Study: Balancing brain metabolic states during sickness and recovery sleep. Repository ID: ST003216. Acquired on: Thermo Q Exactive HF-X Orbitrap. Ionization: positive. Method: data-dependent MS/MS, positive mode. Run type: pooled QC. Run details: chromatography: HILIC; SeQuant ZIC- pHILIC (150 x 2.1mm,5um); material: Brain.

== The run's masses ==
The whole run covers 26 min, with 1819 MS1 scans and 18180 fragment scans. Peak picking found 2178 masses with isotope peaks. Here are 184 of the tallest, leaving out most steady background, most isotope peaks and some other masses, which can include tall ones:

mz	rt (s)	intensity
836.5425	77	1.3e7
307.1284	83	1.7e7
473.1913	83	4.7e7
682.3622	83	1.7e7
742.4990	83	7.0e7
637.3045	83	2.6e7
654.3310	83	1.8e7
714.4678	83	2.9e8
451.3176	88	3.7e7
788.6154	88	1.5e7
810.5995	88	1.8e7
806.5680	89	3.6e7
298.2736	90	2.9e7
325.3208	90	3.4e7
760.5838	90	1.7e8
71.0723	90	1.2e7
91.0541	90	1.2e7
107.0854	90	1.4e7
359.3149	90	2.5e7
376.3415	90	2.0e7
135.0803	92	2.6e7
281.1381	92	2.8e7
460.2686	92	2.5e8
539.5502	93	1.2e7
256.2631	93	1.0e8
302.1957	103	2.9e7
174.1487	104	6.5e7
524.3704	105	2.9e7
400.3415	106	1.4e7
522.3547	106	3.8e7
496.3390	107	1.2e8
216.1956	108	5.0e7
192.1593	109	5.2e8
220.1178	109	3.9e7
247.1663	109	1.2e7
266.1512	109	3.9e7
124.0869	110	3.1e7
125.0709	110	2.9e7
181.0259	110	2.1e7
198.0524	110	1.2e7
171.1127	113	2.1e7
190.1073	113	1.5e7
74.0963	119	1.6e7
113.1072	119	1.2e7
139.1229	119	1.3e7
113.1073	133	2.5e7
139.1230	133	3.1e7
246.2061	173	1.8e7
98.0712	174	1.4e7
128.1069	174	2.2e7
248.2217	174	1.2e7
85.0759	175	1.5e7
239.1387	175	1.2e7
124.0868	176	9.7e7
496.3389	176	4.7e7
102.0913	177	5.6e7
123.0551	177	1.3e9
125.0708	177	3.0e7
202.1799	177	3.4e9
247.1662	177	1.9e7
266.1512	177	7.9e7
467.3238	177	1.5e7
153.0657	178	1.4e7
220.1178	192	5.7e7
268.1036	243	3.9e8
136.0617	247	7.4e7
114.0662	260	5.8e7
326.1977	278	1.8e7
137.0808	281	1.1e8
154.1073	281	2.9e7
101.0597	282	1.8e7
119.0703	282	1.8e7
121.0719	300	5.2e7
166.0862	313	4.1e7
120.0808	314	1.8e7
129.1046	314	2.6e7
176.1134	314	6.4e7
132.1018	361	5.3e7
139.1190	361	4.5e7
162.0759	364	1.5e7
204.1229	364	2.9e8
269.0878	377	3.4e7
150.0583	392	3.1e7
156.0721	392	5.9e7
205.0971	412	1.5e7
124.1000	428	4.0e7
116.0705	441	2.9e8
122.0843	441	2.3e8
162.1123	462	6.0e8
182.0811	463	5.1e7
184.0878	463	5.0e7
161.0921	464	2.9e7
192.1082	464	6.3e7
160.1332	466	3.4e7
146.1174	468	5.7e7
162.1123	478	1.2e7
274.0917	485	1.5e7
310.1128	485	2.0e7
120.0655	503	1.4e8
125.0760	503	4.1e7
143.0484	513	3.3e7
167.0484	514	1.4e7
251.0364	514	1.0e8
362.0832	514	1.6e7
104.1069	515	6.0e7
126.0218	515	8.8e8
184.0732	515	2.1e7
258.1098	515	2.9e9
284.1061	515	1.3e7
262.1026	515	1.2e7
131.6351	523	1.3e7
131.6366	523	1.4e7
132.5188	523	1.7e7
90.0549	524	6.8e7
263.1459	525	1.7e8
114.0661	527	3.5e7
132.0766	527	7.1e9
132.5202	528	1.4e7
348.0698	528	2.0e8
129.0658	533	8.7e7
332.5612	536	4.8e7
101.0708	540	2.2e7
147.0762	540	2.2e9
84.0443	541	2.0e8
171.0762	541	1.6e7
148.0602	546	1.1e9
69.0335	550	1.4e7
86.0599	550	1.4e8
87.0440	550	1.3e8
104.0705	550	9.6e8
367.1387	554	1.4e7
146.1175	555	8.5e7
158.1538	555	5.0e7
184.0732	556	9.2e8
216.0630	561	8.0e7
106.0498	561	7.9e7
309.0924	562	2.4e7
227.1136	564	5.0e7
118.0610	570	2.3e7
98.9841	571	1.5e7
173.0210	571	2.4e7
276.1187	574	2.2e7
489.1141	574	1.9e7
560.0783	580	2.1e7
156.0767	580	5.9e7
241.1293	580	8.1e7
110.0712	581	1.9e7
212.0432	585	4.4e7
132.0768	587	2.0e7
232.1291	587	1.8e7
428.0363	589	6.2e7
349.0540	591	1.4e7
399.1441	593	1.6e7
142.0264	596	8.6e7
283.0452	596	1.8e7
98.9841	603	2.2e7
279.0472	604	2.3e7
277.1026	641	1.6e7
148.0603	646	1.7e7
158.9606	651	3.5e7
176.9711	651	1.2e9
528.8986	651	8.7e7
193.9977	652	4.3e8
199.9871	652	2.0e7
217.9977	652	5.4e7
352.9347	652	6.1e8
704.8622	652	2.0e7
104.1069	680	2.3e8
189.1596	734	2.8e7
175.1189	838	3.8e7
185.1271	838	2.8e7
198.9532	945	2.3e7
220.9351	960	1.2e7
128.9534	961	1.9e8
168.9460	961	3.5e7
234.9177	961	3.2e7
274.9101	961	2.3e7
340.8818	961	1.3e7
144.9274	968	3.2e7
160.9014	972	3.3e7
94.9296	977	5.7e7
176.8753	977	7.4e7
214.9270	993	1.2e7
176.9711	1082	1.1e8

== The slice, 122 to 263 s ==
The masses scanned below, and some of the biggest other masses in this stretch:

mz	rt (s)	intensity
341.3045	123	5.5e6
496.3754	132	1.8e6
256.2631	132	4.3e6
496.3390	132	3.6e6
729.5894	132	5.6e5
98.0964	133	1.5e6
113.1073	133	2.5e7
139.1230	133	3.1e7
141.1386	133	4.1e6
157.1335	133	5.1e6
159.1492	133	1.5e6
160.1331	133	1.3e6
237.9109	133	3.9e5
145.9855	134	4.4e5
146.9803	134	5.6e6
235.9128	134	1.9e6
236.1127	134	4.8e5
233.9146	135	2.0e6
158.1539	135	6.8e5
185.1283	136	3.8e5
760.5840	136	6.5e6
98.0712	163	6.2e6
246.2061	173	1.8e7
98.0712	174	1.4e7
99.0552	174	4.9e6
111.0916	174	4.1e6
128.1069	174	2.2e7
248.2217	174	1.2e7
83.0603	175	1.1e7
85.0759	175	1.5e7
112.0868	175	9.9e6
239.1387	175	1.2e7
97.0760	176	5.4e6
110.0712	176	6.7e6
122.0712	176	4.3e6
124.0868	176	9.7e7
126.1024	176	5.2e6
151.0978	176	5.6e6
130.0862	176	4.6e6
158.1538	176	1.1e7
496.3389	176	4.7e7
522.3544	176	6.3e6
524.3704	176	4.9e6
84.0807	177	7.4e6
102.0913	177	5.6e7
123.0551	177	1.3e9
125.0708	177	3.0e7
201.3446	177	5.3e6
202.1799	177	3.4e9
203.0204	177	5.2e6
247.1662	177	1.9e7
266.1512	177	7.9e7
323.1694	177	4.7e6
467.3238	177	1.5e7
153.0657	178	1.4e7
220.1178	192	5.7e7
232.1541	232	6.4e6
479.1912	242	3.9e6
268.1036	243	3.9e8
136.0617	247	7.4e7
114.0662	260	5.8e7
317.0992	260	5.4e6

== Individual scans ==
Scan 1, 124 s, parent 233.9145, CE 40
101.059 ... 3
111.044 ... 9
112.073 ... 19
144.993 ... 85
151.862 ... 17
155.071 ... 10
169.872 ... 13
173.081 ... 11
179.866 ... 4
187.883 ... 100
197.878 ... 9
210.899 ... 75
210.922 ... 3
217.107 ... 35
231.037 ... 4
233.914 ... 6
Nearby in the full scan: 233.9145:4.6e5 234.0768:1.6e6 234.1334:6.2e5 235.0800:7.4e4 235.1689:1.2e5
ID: Likely inorganic or metal-containing ion. A better scan would help confirm this. The spectrum may be mixed.

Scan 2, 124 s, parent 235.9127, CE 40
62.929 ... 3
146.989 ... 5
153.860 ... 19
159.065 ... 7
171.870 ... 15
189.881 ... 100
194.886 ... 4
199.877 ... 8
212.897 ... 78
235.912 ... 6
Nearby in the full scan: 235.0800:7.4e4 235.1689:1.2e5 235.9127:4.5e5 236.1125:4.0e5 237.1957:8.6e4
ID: Likely inorganic or metal-containing ion. The spectrum may be mixed.

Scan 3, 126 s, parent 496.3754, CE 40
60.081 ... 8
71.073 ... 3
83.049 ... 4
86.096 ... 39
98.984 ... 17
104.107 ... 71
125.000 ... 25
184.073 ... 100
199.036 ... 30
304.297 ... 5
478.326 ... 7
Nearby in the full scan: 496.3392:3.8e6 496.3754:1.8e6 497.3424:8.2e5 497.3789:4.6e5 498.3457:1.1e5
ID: A weak lead: LPC O-17:0, C25H54NO6P, [M+H]+. The spectrum may be mixed.
Peak assignments: m/z 199.036 C5H12O6P+; m/z 184.073 C5H15NO4P+; m/z 125.000 C2H6O4P+; m/z 104.107 C5H14NO+; m/z 98.984 H4O4P+; m/z 86.096 C5H12N+; m/z 60.081 C3H10N+

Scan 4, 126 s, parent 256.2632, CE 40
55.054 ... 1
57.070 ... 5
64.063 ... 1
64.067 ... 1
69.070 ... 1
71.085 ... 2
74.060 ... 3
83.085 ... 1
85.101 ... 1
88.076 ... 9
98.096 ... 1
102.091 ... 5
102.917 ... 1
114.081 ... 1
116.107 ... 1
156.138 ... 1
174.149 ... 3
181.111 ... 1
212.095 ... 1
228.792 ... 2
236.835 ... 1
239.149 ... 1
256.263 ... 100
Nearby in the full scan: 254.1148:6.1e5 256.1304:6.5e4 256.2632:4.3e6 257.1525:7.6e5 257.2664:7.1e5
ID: Ion formula C16H34NO+; adduct and structure open. Class: Fatty Acyls. Possibly formed in the source.
Peak assignments: m/z 256.263 C16H34NO+ precursor; m/z 156.138 C9H18NO+; m/z 116.107 C6H14NO+; m/z 102.091 C5H12NO+; m/z 98.096 C6H12N+; m/z 88.076 C4H10NO+; m/z 85.101 C6H13+; m/z 83.085 C6H11+; m/z 74.060 C3H8NO+; m/z 71.085 C5H11+; m/z 69.070 C5H9+; m/z 57.070 C4H9+; m/z 55.054 C4H7+

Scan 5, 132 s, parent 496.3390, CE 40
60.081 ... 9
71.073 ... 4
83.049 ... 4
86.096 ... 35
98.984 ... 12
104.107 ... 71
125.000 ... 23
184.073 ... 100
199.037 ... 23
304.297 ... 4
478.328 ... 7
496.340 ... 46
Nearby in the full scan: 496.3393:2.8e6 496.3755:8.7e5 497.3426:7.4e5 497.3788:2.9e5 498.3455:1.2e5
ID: Level 3: LPC 16:0 | C24H50NO7P | [M+H]+.
Peak assignments: m/z 496.340 C24H51NO7P+ precursor; m/z 478.328 C24H49NO6P+; m/z 199.037 C5H12O6P+; m/z 184.073 C5H15NO4P+; m/z 125.000 C2H6O4P+; m/z 104.107 C5H14NO+; m/z 98.984 H4O4P+; m/z 86.096 C5H12N+; m/z 60.081 C3H10N+

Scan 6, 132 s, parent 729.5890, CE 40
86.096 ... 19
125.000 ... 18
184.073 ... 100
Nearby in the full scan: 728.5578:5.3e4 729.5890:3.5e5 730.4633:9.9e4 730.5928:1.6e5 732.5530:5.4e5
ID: Level 3: SM 36:2;O2 | C41H81N2O6P | [M+H]+.
Peak assignments: m/z 184.073 C5H15NO4P+; m/z 125.000 C2H6O4P+; m/z 86.096 C5H12N+

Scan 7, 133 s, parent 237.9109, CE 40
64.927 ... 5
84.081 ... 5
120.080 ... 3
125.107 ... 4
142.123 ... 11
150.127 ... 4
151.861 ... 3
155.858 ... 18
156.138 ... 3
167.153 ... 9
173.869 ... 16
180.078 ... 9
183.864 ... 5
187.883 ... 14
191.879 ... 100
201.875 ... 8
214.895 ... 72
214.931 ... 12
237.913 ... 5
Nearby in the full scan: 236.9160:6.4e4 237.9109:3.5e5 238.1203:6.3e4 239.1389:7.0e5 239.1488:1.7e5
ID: Likely inorganic or metal-containing ion.

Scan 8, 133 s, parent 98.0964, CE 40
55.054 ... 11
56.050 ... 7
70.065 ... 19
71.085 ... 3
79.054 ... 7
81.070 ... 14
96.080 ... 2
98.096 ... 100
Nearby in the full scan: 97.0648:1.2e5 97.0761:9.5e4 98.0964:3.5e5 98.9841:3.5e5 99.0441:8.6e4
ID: Ion formula C6H12N+; adduct and structure open. Possibly formed in the source.
Peak assignments: m/z 98.096 C6H12N+ precursor; m/z 81.070 C6H9+; m/z 71.085 C5H11+; m/z 70.065 C4H8N+; m/z 56.050 C3H6N+; m/z 55.054 C4H7+

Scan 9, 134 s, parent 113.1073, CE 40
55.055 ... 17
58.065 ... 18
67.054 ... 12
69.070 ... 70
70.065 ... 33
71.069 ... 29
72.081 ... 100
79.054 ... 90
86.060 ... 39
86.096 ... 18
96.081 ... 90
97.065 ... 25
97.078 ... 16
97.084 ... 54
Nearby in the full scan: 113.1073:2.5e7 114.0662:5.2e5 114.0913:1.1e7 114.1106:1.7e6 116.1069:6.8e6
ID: Ion formula C6H13N2+; adduct and structure open.
Peak assignments: m/z 96.081 C6H10N+; m/z 86.096 C5H12N+; m/z 72.081 C4H10N+; m/z 70.065 C4H8N+; m/z 69.070 C5H9+; m/z 67.054 C5H7+; m/z 58.065 C3H8N+; m/z 55.055 C4H7+

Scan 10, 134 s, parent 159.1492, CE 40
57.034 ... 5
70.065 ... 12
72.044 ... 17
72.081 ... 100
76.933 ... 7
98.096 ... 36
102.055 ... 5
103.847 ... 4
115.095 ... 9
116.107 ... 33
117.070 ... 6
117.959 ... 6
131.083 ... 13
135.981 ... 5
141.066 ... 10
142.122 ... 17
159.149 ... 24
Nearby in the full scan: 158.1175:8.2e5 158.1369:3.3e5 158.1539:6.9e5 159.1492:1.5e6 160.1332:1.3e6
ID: C8H19N2O+; most likely C8H18N2O as [M+H]+. No structure assigned.
Peak assignments: m/z 159.149 C8H19N2O+ precursor; m/z 142.122 C8H16NO+; m/z 116.107 C6H14NO+; m/z 98.096 C6H12N+; m/z 72.081 C4H10N+; m/z 72.044 C3H6NO+; m/z 70.065 C4H8N+; m/z 57.034 C3H5O+

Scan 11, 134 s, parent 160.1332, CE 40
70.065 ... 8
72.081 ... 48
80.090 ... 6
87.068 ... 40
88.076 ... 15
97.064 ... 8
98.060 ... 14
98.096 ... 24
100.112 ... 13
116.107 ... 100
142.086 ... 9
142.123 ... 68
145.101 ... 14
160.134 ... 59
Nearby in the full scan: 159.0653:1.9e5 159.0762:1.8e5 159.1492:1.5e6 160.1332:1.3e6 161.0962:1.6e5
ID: Ion formula C8H18NO2+; adduct and structure open.
Peak assignments: m/z 160.134 C8H18NO2+ precursor; m/z 142.123 C8H16NO+; m/z 116.107 C6H14NO+; m/z 100.112 C6H14N+; m/z 98.096 C6H12N+; m/z 98.060 C5H8NO+; m/z 97.064 C6H9O+; m/z 88.076 C4H10NO+; m/z 72.081 C4H10N+; m/z 70.065 C4H8N+

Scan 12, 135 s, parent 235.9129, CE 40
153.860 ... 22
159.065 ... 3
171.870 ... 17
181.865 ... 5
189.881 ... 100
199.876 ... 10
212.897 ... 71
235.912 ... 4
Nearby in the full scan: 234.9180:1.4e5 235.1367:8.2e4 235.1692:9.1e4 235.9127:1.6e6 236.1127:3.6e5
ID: Likely inorganic or metal-containing ion.

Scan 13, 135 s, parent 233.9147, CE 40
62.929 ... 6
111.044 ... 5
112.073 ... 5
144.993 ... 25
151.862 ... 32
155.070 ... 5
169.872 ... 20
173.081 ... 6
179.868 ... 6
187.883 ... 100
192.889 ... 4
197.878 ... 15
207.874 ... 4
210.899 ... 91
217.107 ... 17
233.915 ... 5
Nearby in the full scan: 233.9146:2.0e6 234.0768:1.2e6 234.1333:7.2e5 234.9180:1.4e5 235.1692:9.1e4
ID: Likely inorganic or metal-containing ion.

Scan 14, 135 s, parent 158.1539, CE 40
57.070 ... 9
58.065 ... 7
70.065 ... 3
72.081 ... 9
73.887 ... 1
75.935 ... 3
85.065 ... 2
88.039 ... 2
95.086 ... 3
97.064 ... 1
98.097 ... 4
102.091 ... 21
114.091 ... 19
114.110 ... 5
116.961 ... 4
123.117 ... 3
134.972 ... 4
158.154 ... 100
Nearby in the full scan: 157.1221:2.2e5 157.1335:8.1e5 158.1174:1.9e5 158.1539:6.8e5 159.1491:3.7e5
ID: C9H20NO+; most likely C9H19NO as [M+H]+. No structure assigned.
Peak assignments: m/z 158.154 C9H20NO+ precursor; m/z 123.117 C9H15+; m/z 114.091 C6H12NO+; m/z 102.091 C5H12NO+; m/z 98.097 C6H12N+; m/z 95.086 C7H11+; m/z 85.065 C5H9O+; m/z 72.081 C4H10N+; m/z 70.065 C4H8N+; m/z 58.065 C3H8N+; m/z 57.070 C4H9+

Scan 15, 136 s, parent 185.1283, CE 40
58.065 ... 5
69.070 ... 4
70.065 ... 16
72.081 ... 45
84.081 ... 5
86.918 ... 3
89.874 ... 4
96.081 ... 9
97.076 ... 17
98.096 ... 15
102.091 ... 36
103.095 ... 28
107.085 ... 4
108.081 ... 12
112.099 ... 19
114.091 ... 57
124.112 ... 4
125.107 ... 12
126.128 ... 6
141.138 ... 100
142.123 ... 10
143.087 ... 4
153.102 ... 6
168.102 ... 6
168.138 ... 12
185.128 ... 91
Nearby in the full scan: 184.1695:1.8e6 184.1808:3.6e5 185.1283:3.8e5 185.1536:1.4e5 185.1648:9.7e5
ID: Ion formula C9H17N2O2+; adduct and structure open.
Peak assignments: m/z 185.128 C9H17N2O2+ precursor; m/z 168.102 C9H14NO2+; m/z 153.102 C8H13N2O+; m/z 142.123 C8H16NO+; m/z 141.138 C8H17N2+; m/z 126.128 C8H16N+; m/z 125.107 C7H13N2+; m/z 114.091 C6H12NO+; m/z 108.081 C7H10N+; m/z 107.085 C8H11+; m/z 102.091 C5H12NO+; m/z 98.096 C6H12N+; m/z 97.076 C5H9N2+; m/z 96.081 C6H10N+; m/z 84.081 C5H10N+; m/z 72.081 C4H10N+; m/z 70.065 C4H8N+; m/z 58.065 C3H8N+

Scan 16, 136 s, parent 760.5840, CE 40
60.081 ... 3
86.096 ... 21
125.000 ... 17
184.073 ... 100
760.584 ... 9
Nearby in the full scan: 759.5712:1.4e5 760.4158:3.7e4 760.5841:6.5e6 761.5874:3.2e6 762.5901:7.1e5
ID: [M+H]+ of PC 34:1, C42H82NO8P (rule-based lipid annotation).
Peak assignments: m/z 760.584 C42H83NO8P+ precursor; m/z 184.073 C5H15NO4P+; m/z 125.000 C2H6O4P+; m/z 86.096 C5H12N+

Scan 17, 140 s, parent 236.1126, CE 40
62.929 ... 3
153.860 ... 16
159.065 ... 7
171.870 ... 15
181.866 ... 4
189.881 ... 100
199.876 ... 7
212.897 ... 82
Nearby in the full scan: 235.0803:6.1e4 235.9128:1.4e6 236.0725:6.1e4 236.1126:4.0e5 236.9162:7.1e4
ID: Ion formula C9H18NO6+; adduct and structure open. Some main peaks are unassigned, so the spectrum may be mixed. The spectrum may be mixed.

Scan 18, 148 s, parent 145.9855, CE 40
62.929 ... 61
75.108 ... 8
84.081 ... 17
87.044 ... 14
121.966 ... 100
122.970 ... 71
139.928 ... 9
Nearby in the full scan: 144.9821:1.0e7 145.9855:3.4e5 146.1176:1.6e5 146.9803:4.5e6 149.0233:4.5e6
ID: Likely inorganic or metal-containing ion.

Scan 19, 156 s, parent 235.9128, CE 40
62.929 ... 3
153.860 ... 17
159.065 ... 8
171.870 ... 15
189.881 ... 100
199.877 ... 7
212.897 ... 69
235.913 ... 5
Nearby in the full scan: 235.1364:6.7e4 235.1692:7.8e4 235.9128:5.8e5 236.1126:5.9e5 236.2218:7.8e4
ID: Likely inorganic or metal-containing ion. The spectrum may be mixed.

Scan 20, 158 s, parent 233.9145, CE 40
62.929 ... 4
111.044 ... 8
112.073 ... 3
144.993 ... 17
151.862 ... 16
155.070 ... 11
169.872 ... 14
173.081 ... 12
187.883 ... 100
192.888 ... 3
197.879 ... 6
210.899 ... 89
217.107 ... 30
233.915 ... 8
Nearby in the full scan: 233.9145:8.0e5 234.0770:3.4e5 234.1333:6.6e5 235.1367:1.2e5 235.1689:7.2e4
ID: Likely inorganic or metal-containing ion. A better scan would help confirm this. The spectrum may be mixed.

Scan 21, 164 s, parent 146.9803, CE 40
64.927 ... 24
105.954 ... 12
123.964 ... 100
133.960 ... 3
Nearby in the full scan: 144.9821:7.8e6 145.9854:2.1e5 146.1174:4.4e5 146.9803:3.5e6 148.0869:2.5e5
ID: Likely magnesium adduct ion: MgC2H4N2O2Cl+.

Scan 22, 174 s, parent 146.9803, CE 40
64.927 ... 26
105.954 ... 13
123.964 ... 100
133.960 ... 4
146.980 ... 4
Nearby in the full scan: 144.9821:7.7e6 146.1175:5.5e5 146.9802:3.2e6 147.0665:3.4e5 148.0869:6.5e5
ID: Likely magnesium adduct ion: MgC2H4N2O2Cl+.

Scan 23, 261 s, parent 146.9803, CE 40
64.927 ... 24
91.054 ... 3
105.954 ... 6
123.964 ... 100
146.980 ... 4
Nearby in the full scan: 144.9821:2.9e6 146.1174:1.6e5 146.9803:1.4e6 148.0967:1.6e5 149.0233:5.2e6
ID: Likely magnesium adduct ion: MgC2H4N2O2Cl+.

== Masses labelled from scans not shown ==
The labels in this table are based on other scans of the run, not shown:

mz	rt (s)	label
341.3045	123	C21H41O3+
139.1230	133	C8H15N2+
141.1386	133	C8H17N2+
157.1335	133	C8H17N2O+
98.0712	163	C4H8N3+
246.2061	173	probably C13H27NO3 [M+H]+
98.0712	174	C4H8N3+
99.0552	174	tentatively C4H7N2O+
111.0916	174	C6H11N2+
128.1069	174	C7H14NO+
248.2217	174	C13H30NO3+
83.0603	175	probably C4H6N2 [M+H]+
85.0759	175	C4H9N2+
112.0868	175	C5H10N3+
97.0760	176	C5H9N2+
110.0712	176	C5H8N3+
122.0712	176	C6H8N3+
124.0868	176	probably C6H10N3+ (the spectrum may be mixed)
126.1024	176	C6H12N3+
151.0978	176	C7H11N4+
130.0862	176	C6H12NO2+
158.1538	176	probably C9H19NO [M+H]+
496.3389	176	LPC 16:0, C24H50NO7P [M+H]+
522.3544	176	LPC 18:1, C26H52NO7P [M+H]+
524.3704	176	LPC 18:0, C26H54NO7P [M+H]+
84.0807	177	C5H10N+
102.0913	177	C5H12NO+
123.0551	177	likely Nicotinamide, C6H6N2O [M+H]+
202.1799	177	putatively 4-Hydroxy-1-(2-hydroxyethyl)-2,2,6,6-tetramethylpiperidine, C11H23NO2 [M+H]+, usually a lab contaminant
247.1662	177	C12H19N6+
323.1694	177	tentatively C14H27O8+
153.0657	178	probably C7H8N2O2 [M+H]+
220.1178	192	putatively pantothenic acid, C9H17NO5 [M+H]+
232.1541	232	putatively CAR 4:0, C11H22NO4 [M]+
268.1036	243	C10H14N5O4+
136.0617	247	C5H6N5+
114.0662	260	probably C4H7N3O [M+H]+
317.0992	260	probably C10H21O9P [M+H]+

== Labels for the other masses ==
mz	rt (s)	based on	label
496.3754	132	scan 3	tentatively LPC O-17:0, C25H54NO6P [M+H]+ (the spectrum may be mixed)
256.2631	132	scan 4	C16H34NO+
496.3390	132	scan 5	LPC 16:0, C24H50NO7P [M+H]+
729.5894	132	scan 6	SM 36:2;O2, C41H81N2O6P [M+H]+
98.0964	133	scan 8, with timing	C6H12N+, probably an in-source fragment of the molecule that gives 159.1492 (C8H18N2O)
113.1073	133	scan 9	C6H13N2+
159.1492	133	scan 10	probably C8H18N2O [M+H]+
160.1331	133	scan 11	C8H18NO2+
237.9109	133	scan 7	probably an inorganic or metal-containing ion
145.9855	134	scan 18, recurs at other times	probably an inorganic or metal-containing ion (perhaps background, or a peak's tail)
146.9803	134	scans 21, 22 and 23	probably a magnesium adduct ion
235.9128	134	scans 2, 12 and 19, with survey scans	probably an isotope peak of 233.9146
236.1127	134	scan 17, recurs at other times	probably C9H18NO6+ (the spectrum may be mixed) (perhaps background, or a peak's tail)
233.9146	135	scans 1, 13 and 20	probably an inorganic or metal-containing ion
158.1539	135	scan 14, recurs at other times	probably C9H19NO [M+H]+ (perhaps background, or a peak's tail)
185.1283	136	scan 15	C9H17N2O2+
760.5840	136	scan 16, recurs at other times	PC 34:1, C42H82NO8P [M+H]+ (perhaps background, or a peak's tail)
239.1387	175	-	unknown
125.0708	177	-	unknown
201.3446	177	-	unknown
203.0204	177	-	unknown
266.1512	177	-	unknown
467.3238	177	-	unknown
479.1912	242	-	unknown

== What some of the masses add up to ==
- At 133 s, 2 masses probably come from one molecule, C8H18N2O: 159.1492 [M+H]+ and 98.0964 fragment.